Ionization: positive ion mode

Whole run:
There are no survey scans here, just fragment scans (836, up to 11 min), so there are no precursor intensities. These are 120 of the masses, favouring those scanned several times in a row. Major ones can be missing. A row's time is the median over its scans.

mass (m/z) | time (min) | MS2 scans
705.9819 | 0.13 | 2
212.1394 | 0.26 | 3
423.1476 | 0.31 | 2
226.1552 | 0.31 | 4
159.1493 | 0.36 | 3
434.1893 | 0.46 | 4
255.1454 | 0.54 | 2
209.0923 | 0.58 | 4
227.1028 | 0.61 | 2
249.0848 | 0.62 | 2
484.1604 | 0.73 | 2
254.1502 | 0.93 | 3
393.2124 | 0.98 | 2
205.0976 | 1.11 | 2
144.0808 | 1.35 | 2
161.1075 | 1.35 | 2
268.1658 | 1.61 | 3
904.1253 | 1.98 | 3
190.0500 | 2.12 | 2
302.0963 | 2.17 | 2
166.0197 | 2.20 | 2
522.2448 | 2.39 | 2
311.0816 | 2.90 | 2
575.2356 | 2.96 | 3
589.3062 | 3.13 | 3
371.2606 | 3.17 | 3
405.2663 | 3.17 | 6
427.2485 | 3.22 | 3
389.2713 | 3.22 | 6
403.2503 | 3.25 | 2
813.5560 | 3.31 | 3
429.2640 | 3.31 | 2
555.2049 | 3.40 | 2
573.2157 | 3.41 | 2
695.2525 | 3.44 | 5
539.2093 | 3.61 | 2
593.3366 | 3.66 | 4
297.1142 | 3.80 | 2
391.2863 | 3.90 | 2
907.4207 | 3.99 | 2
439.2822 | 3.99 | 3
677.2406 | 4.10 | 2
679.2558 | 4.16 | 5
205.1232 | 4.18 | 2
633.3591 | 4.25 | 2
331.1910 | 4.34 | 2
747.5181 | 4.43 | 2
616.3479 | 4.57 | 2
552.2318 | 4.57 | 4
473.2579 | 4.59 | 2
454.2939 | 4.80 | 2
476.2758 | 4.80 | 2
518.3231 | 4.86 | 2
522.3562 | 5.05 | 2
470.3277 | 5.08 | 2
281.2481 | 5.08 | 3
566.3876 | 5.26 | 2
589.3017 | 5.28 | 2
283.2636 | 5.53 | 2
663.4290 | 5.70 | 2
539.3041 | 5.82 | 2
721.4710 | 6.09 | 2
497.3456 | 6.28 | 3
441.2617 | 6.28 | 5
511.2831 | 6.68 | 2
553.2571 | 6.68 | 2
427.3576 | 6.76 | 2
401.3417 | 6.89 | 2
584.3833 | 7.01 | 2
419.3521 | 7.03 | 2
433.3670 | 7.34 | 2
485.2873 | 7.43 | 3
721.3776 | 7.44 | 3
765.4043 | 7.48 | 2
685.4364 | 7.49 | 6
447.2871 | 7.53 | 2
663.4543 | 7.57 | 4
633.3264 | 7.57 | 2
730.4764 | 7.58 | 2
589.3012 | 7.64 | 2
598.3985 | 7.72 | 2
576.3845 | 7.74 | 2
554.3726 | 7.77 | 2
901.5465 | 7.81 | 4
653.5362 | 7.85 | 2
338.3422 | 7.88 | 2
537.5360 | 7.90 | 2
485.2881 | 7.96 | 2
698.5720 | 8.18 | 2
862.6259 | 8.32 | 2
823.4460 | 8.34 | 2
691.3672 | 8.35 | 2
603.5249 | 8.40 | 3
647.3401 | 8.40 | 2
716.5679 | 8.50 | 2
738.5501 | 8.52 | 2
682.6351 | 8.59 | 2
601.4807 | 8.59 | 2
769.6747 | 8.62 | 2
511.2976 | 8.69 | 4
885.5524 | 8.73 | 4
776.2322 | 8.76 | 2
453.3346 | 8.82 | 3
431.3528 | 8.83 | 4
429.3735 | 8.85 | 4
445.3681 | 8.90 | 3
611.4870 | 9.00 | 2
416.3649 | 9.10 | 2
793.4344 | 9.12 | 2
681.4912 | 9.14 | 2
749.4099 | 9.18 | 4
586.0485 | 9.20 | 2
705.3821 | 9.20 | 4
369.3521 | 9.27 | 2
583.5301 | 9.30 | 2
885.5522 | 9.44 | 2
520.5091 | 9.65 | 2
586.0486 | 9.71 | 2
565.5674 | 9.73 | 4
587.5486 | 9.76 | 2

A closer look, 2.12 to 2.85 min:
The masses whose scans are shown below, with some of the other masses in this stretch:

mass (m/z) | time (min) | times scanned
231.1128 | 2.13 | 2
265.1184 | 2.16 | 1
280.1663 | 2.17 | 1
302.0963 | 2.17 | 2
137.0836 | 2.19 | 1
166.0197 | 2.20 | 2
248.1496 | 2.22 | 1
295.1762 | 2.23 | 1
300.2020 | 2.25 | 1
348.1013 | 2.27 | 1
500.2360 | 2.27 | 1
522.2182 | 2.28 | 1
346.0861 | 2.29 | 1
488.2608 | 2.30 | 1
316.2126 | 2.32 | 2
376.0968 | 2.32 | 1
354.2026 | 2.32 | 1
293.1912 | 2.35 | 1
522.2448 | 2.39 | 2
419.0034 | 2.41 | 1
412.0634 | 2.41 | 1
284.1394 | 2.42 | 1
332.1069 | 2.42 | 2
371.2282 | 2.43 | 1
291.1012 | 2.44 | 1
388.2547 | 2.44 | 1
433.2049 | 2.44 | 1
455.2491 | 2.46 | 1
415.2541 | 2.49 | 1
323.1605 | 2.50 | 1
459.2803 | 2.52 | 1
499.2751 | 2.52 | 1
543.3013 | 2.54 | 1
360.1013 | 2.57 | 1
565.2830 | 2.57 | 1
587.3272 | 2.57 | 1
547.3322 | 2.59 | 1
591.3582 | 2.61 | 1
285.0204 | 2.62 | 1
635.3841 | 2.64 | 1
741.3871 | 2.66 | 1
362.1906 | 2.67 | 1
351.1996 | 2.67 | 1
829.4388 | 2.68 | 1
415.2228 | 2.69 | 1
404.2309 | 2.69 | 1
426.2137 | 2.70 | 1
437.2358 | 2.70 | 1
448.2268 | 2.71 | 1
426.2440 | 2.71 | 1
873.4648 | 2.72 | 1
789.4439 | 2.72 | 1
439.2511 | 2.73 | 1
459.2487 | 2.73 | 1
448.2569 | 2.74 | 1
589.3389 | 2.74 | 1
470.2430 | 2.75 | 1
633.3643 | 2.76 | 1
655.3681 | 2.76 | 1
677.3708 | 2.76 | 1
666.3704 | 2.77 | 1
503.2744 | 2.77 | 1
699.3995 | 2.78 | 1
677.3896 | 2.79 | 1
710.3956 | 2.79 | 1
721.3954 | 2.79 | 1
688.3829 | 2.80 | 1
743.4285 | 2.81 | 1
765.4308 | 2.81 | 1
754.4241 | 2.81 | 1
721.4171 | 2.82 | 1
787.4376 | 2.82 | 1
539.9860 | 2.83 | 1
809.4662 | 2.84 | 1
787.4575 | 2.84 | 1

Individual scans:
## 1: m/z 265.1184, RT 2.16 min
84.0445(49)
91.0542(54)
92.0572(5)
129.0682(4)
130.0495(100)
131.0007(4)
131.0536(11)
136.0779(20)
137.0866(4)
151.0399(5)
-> C13H16N2O4, seen as [M+H]+. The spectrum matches Phenylacetylglutamine, N=C(O)CCC(N=C(O)Cc1ccccc1)C(=O)O (MSI level 2).
Annotated peaks:
  m/z 130.0495 C5H8NO3+ (*C(CCC(=N)O)C(=O)O)
  m/z 91.0542 C7H7+ benzyl/tropylium
  m/z 84.0445 C4H6NO+

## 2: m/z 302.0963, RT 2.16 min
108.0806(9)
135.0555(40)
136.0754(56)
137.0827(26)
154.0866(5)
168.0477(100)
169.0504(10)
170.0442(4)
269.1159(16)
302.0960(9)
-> Tentatively Cc1c[nH]c(CSc2nc3ccc(O)cc3[nH]2)c(C)c1=O (C15H15N3O2S, [M+H]+). Class: Benzimidazoles.
Structure candidates for C15H15N3O2S [M+H]+, most likely first:
  Cc1c[nH]c(CSc2nc3ccc(O)cc3[nH]2)c(C)c1=O 57%
  COc1ccnc(CSc2nc3c(O)cccc3[nH]2)c1C (in silico) 4%
  not listed 39%
Annotated peaks:
  m/z 302.0960 C15H16N3O2S+ (precursor)
  m/z 269.1159 C15H15N3O2+•
  m/z 168.0477 C8H10NOS+
  m/z 154.0866 C8H12NO2+
  m/z 137.0827 C8H11NO+•
  m/z 136.0754 C8H10NO+
  m/z 135.0555 C7H7N2O+
  m/z 108.0806 C7H10N+

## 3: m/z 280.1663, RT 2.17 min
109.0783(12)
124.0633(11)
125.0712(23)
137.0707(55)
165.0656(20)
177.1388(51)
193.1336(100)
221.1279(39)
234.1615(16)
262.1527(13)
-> C14H22N3O3+; most likely C14H21N3O3 as [M+H]+. No structure assigned.
Annotated peaks:
  m/z 234.1615 C13H20N3O+ (CH2O2 lost)
  m/z 221.1279 C12H17N2O2+ (C2H5NO lost)
  m/z 193.1336 C11H17N2O+ (C3H5NO2 lost)
  m/z 177.1388 C11H17N2+
  m/z 165.0656 C8H9N2O2+
  m/z 137.0707 C7H9N2O+
  m/z 125.0712 C6H9N2O+
  m/z 124.0633 C6H8N2O+•

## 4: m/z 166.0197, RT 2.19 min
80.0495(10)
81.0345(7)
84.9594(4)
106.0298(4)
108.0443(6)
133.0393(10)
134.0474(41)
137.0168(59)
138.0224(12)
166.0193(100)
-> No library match. No formula scored well.

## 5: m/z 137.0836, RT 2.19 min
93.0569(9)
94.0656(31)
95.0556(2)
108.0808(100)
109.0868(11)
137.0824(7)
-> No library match. No formula scored well. Small ions: 108.0808 C7H10N+, 94.0656 C6H8N+.

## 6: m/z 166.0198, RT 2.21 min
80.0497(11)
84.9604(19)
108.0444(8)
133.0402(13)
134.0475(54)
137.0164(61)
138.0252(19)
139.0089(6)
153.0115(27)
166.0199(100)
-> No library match. No formula scored well. Mass differences fit CO to 138.0252.

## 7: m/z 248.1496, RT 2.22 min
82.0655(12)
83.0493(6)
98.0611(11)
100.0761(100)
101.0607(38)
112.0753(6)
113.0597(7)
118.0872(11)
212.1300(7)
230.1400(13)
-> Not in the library, but it fragments like Hopantenic acid (CC(C)(CO)C(O)C(=O)NCCCC(=O)O) offset by +14.0157 = +CH2. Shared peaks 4, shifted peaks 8. Ion C11H22NO5+, neutral C11H21NO5. Most simply one more CH2 (methylated form or homolog), position undetermined. The link is tentative.
Annotated peaks:
  m/z 230.1400 C11H20NO4+ (H2O lost)
  m/z 118.0872 C5H12NO2+
  m/z 113.0597 C6H9O2+
  m/z 112.0753 C6H10NO+
  m/z 101.0607 C5H9O2+
  m/z 100.0761 C5H10NO+
  m/z 98.0611 C5H8NO+
  m/z 83.0493 C5H7O+

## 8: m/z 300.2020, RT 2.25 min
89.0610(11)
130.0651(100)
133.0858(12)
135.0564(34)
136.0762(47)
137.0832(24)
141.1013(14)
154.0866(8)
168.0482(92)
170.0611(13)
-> Ion formula probably C12H30NO7+. This spectrum alone may not be enough to confirm it.
Annotated peaks:
  m/z 154.0866 C8H12NO2+
  m/z 133.0858 C6H13O3+

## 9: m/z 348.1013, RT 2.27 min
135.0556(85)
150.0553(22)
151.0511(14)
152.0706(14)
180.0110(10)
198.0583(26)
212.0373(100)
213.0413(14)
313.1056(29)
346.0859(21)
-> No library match. Formula candidates: C16H18N3O4S+ 0.83. If right, neutral C16H17N3O4S, [M+H]+. If C16H18N3O4S+: assigned ions: 212.0373 C9H10NO3S+, 198.0583 C9H12NO2S+, 180.0110 C8H6NO2S+, 152.0706 C8H10NO2+, 151.0511 C7H7N2O2+, 150.0553 C8H8NO2+, 135.0556 C7H7N2O+.

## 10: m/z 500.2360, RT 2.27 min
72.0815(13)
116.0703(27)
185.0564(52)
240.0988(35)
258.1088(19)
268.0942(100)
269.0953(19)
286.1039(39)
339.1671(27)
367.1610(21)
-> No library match. No formula scored well. Small ions: 116.0703 C5H10NO2+, 72.0815 C4H10N+.

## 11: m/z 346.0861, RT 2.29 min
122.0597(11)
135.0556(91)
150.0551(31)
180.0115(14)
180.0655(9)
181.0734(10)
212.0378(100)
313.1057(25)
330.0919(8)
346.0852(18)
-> C16H16N3O4S+; most likely C16H15N3O4S as [M+H]+. No structure assigned.
Structure candidates for C16H15N3O4S [M+H]+, most likely first:
  COc1c(C(=O)O)cnc(CSc2nc3ccc(O)cc3[nH]2)c1C (in silico) 19%
  not listed 81%
Annotated peaks:
  m/z 346.0852 C16H16N3O4S+ (precursor)
  m/z 313.1057 C16H15N3O4+•
  m/z 212.0378 C9H10NO3S+
  m/z 180.0655 C9H10NO3+
  m/z 180.0115 C8H6NO2S+
  m/z 150.0551 C8H8NO2+
  m/z 135.0556 C7H7N2O+
  m/z 122.0597 C7H8NO+

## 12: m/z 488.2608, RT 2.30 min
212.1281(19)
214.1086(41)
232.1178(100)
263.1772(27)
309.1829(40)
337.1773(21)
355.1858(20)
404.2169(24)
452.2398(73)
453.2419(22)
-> C22H38N3O9+; most likely C22H37N3O9 as [M+H]+. No structure assigned.
Annotated peaks:
  m/z 452.2398 C22H34N3O7+ (2 H2O lost)
  m/z 404.2169 C21H30N3O5+
  m/z 355.1858 C17H27N2O6+
  m/z 337.1773 C17H25N2O5+
  m/z 309.1829 C16H25N2O4+
  m/z 263.1772 C15H23N2O2+
  m/z 232.1178 C10H18NO5+
  m/z 214.1086 C10H16NO4+
  m/z 212.1281 C11H18NO3+

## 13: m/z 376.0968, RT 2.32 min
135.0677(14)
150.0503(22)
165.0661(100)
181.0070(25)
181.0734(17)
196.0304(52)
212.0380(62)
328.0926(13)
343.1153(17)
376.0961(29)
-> C17H18N3O5S+; most likely C17H17N3O5S as [M+H]+. No structure assigned.
Annotated peaks:
  m/z 376.0961 C17H18N3O5S+ (precursor)
  m/z 343.1153 C17H17N3O5+•
  m/z 328.0926 C16H14N3O5+ (CH4S lost)
  m/z 212.0380 C9H10NO3S+
  m/z 181.0734 C9H11NO3+•
  m/z 181.0070 C7H5N2O2S+
  m/z 165.0661 C8H9N2O2+
  m/z 135.0677 C8H9NO+•

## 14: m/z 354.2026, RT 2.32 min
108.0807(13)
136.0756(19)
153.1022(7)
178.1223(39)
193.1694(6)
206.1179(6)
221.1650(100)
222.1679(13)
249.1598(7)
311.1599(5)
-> Ion formula probably C17H28N3O5+.
Annotated peaks:
  m/z 311.1599 C15H23N2O5+ (C2H5N lost)
  m/z 249.1598 C14H21N2O2+
  m/z 221.1650 C13H21N2O+
  m/z 206.1179 C12H16NO2+
  m/z 193.1694 C12H21N2+
  m/z 178.1223 C11H16NO+
  m/z 153.1022 C8H13N2O+
  m/z 136.0756 C8H10NO+
  m/z 108.0807 C7H10N+

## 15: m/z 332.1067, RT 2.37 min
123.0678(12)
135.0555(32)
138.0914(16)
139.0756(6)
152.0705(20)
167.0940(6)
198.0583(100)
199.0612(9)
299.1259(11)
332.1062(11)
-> C16H18N3O3S+; most likely C16H17N3O3S as [M+H]+. No structure assigned.
Structure candidates for C16H17N3O3S [M+H]+, most likely first:
  COc1c(CO)cnc(CSc2nc3ccc(O)cc3[nH]2)c1C (in silico) 15%
  COc1c(C)cnc(CSc2nc3ccc(O)cc3[nH]2)c1OC 8%
  not listed 77%
Annotated peaks:
  m/z 332.1062 C16H18N3O3S+ (precursor)
  m/z 299.1259 C16H17N3O3+•
  m/z 198.0583 C9H12NO2S+
  m/z 152.0705 C8H10NO2+
  m/z 139.0756 C8H11O2+
  m/z 138.0914 C8H12NO+
  m/z 135.0555 C7H7N2O+
  m/z 123.0678 C7H9NO+•

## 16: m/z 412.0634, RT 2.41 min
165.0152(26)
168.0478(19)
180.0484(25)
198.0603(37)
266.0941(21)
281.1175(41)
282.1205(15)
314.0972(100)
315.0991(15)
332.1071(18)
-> C16H18N3O6S2+; most likely C16H17N3O6S2 as [M+H]+. No structure assigned.
Structure candidates for C16H17N3O6S2 [M+H]+, most likely first:
  COc1c(C)cnc(CSc2nc3ccc(O)cc3[nH]2)c1COS(=O)(=O)O (in silico) 7%
  COc1c(COS(=O)(=O)O)cnc(CSc2nc3ccc(O)cc3[nH]2)c1C (in silico) 4%
  not listed 89%
Annotated peaks:
  m/z 332.1071 C16H18N3O3S+ (SO3 lost)
  m/z 314.0972 C16H16N3O2S+ (H2O4S lost)
  m/z 266.0941 C15H12N3O2+
  m/z 180.0484 C9H10NOS+
  m/z 168.0478 C8H10NOS+

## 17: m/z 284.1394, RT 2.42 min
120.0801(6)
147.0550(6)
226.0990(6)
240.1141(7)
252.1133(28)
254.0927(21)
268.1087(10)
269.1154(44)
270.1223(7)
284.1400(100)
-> C16H18N3O2+; most likely C16H17N3O2 as [M+H]+. No structure assigned.
Structure candidates for C16H17N3O2 [M+H]+, most likely first:
  COc1c(C)cnc(Cc2nc3ccc(O)cc3[nH]2)c1C (in silico) 20%
  COc1ccc2nc(Cc3[nH]cc(C)c(=O)c3C)[nH]c2c1 6%
  not listed 74%
Annotated peaks:
  m/z 284.1400 C16H18N3O2+ (precursor)
  m/z 269.1154 C15H15N3O2+•
  m/z 268.1087 C15H14N3O2+ (CH4 lost)
  m/z 254.0927 C14H12N3O2+ (C2H6 lost)
  m/z 252.1133 C15H14N3O+ (CH4O lost)
  m/z 240.1141 C14H14N3O+ (C2H4O lost)
  m/z 147.0550 C8H7N2O+
  m/z 120.0801 C8H10N+

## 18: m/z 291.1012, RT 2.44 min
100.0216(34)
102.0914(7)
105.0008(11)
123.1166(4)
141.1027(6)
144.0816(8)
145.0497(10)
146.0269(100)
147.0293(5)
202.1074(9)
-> C11H19N2O5S+; most likely C11H18N2O5S as [M+H]+. No structure assigned. Class: Carboxylic acids and derivatives.
Structure candidates for C11H18N2O5S [M+H]+, most likely first:
  CC(C)C(NC(=O)C1(C)NC(C(=O)O)CS1)C(=O)O (in silico) 17%
  CC(C)C(NC(=O)C1CSCC(C(=O)O)N1)C(=O)O (in silico) 3%
  not listed 80%
Annotated peaks:
  m/z 202.1074 C9H16NO4+ (C2H3NOS lost)
  m/z 146.0269 C5H8NO2S+
  m/z 145.0497 C6H9O4+
  m/z 144.0816 C10H10N+
  m/z 141.1027 C7H13N2O+
  m/z 105.0008 C3H5O2S+
  m/z 102.0914 C5H12NO+
  m/z 100.0216 C4H6NS+

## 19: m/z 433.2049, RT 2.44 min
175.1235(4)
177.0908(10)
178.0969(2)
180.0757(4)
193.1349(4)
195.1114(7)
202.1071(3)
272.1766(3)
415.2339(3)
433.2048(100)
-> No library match. No formula scored well.

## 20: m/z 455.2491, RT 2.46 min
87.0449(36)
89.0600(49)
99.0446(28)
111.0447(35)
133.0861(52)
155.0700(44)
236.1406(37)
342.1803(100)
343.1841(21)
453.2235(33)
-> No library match. No formula scored well. Small ions: 111.0447 C6H7O2+, 99.0446 C5H7O2+, 89.0600 C4H9O2+, 87.0449 C4H7O2+. Commonly read as 89.0600 (polyethylene glycol unit), though other structures fit.

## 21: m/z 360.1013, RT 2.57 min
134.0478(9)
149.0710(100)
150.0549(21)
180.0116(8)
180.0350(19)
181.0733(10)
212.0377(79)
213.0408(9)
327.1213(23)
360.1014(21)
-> Omeprazole sulfide 5-carboxylic acid, C17H17N3O4S, [M+H]+, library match (level 2). SMILES COc1ccc2[nH]c(SCc3ncc(C(=O)O)c(OC)c3C)nc2c1.
Annotated peaks:
  m/z 360.1014 C17H18N3O4S+ (precursor)
  m/z 327.1213 C17H17N3O4+•
  m/z 212.0377 C9H10NO3S+ (*SCc1ncc(C(=O)O)c(OC)c1C)
  m/z 180.0350 C8H8N2OS+•
  m/z 150.0549 C8H8NO2+
  m/z 149.0710 C8H9N2O+ (*c1nc2cc(OC)ccc2[nH]1)

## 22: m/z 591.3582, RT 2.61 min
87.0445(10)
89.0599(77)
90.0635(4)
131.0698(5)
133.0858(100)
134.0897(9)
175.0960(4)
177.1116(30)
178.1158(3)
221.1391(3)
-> [M+H]+ of HO-PEG13-OH (C26H54O14); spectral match. O(CCOCCOCCOCCOCCO)CCOCCOCCOCCOCCOCCOCCOCCO.
Annotated peaks:
  m/z 221.1391 C10H21O5+ (*CCOCCOCCOCCOCCO)
  m/z 177.1116 C8H17O4+ (*CCOCCOCCOCCO)
  m/z 175.0960 C8H15O4+
  m/z 133.0858 C6H13O3+ (*CCOCCOCCO)
  m/z 131.0698 C6H11O3+
  m/z 89.0599 C4H9O2+ (*CCOCCO)
  m/z 87.0445 C4H7O2+

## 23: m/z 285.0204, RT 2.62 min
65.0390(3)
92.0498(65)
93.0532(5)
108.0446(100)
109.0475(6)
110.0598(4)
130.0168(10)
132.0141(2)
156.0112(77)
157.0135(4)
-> Level 2: Sulfachloropyridazine | C10H9ClN4O2S | [M+H]+ | Nc1ccc(S(=O)(=O)Nc2ccc(Cl)nn2)cc1.
Annotated peaks:
  m/z 156.0112 C6H6NO2S+ (*S(=O)(=O)c1ccc(N)cc1)
  m/z 130.0168 C4H5ClN3+ (*Nc1ccc(Cl)nn1)
  m/z 110.0598 C6H8NO+
  m/z 108.0446 C6H6NO+
  m/z 92.0498 C6H6N+ (*c1ccc(N)cc1)
  m/z 65.0390 C5H5+

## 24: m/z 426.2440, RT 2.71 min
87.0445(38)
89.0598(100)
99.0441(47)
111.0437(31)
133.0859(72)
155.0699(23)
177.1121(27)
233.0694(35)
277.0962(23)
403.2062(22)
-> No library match. No formula scored well. Small ions: 89.0598 C4H9O2+, 87.0445 C4H7O2+. Commonly read as 89.0598 (polyethylene glycol unit), though other structures fit.

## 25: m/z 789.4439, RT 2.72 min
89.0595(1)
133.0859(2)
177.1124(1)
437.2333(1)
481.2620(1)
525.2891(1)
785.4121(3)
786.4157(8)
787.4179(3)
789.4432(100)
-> Ion formula probably C41H66NaO13+.

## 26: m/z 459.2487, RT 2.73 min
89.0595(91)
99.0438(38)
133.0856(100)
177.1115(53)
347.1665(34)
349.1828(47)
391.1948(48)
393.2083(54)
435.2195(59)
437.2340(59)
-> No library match. No formula scored well. Small ions: 89.0595 C4H9O2+. Commonly read as 89.0595 (polyethylene glycol unit), though other structures fit.

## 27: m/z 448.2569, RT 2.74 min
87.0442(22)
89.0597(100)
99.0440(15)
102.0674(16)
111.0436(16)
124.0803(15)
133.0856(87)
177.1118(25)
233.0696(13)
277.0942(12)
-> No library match. No formula scored well. Small ions: 89.0597 C4H9O2+, 87.0442 C4H7O2+. Commonly read as 89.0597 (polyethylene glycol unit), though other structures fit.

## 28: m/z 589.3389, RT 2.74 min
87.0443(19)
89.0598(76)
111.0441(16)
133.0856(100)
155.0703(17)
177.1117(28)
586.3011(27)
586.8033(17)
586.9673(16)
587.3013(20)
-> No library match. Formula candidates: C33H49O9+ 0.16. Small ions: 89.0598 C4H9O2+, 87.0443 C4H7O2+. Commonly read as 89.0598 (polyethylene glycol unit), though other structures fit.

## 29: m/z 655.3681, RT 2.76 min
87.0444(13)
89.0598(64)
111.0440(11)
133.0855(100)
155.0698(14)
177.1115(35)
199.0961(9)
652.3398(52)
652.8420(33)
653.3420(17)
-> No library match. No formula scored well. Small ions: 89.0598 C4H9O2+, 87.0444 C4H7O2+. Commonly read as 89.0598 (polyethylene glycol unit), though other structures fit.

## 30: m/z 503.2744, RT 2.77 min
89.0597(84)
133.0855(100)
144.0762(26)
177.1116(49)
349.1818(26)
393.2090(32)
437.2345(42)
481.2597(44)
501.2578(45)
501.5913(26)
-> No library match. No formula scored well. Small ions: 144.0762 C5H10N3O2+, 89.0597 C4H9O2+. Commonly read as 89.0597 (polyethylene glycol unit), though other structures fit.

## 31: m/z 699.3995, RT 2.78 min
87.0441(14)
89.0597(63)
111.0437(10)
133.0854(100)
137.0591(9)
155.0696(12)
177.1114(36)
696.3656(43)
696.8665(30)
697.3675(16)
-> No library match. No formula scored well. Small ions: 89.0597 C4H9O2+, 87.0441 C4H7O2+. Commonly read as 89.0597 (polyethylene glycol unit), though other structures fit.

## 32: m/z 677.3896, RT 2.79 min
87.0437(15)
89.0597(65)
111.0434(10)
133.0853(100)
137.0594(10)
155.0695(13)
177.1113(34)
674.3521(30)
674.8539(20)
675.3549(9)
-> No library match. No formula scored well. Small ions: 89.0597 C4H9O2+, 87.0437 C4H7O2+. Commonly read as 89.0597 (polyethylene glycol unit), though other structures fit.

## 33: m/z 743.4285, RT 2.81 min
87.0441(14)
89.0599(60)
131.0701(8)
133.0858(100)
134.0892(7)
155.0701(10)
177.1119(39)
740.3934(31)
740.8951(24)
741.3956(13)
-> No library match. No formula scored well. Small ions: 89.0599 C4H9O2+, 87.0441 C4H7O2+. Commonly read as 89.0599 (polyethylene glycol unit), though other structures fit.

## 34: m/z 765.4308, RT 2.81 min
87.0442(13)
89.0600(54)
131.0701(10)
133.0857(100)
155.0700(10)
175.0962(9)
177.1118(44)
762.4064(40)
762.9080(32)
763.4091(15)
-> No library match. No formula scored well. Small ions: 89.0600 C4H9O2+, 87.0442 C4H7O2+. Commonly read as 89.0600 (polyethylene glycol unit), though other structures fit.

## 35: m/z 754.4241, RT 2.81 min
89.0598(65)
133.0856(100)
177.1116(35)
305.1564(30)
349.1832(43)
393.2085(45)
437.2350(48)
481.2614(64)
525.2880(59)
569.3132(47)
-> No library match. No formula scored well. Small ions: 89.0598 C4H9O2+. Commonly read as 89.0598 (polyethylene glycol unit), though other structures fit.

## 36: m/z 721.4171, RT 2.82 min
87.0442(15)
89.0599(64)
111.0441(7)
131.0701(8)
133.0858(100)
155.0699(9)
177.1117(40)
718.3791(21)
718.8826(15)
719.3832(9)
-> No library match. Formula candidates: C39H61O12+ 0.16. Small ions: 89.0599 C4H9O2+, 87.0442 C4H7O2+. Commonly read as 89.0599 (polyethylene glycol unit), though other structures fit.

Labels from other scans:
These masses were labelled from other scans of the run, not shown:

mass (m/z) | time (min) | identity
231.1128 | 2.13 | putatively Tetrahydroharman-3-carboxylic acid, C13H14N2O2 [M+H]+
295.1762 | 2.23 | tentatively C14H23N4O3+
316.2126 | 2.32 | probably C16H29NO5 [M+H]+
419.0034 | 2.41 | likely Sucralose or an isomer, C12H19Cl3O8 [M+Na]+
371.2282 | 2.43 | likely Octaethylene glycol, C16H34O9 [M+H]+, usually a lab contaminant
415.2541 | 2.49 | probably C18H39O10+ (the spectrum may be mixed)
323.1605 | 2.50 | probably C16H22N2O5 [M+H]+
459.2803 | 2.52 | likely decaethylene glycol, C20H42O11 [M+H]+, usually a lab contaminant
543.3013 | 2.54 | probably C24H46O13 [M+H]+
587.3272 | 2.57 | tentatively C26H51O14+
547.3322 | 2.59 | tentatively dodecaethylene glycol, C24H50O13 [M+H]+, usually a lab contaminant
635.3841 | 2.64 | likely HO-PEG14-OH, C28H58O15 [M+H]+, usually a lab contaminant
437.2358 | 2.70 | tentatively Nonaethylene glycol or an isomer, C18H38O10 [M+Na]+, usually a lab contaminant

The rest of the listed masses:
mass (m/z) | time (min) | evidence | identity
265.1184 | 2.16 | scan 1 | putatively Phenylacetylglutamine, C13H16N2O4 [M+H]+
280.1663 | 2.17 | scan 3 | probably C14H21N3O3 [M+H]+
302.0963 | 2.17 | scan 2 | tentatively Cc1c[nH]c(CSc2nc3ccc(O)cc3[nH]2)c(C)c1=O, C15H15N3O2S [M+H]+
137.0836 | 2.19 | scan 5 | unassigned
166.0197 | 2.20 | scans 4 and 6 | unassigned
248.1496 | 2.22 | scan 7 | C11H22NO5+
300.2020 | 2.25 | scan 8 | tentatively C12H30NO7+
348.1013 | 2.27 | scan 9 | unassigned
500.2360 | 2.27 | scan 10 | unassigned
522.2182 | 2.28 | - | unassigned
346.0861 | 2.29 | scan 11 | probably C16H15N3O4S [M+H]+
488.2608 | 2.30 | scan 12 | probably C22H37N3O9 [M+H]+
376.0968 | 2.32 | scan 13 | probably C17H17N3O5S [M+H]+
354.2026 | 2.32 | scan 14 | tentatively C17H28N3O5+
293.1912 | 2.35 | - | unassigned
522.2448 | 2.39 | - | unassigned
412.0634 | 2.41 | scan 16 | probably C16H17N3O6S2 [M+H]+
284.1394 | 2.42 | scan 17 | probably C16H17N3O2 [M+H]+
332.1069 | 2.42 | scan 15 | probably C16H17N3O3S [M+H]+
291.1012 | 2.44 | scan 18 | probably C11H18N2O5S [M+H]+
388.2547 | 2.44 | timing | probably [M+NH4]+ of the molecule that gives 371.2282 (likely Octaethylene glycol), usually a lab contaminant
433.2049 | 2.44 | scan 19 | unassigned
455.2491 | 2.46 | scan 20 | unassigned
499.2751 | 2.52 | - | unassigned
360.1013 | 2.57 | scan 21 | putatively Omeprazole sulfide 5-carboxylic acid, C17H17N3O4S [M+H]+
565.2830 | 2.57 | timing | probably [M+Na]+ of the molecule that gives 543.3013 (C24H46O13)
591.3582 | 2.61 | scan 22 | putatively HO-PEG13-OH, C26H54O14 [M+H]+, usually a lab contaminant
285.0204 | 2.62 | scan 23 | putatively Sulfachloropyridazine, C10H9ClN4O2S [M+H]+, often an added standard
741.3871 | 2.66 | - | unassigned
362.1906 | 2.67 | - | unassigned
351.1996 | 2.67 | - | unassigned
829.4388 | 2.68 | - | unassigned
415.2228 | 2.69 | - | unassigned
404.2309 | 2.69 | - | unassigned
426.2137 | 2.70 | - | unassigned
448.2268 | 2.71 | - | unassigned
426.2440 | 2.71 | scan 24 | unassigned
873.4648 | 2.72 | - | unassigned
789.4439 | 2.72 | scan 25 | tentatively C41H66NaO13+
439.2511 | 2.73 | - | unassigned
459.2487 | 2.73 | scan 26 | unassigned
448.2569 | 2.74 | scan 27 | unassigned
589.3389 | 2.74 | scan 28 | unassigned
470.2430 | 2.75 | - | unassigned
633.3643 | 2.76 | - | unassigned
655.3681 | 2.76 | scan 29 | unassigned
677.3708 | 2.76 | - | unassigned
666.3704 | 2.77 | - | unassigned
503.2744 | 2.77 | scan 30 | unassigned
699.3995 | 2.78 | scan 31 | unassigned
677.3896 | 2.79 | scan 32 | unassigned
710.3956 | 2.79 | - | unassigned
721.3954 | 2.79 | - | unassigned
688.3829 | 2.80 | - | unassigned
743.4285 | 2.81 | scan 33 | unassigned
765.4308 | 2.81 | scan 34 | unassigned
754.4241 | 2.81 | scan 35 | unassigned
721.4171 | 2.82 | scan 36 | unassigned
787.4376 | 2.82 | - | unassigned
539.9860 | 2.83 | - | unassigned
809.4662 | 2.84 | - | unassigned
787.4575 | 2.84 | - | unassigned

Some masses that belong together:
- At 2.43 min, 2 masses probably come from one molecule, likely Octaethylene glycol (C16H34O9), usually a lab contaminant: 371.2282 [M+H]+ and 388.2547 [M+NH4]+.
- At 2.54 min, 2 masses probably come from one molecule, C24H46O13: 543.3013 [M+H]+ and 565.2830 [M+Na]+.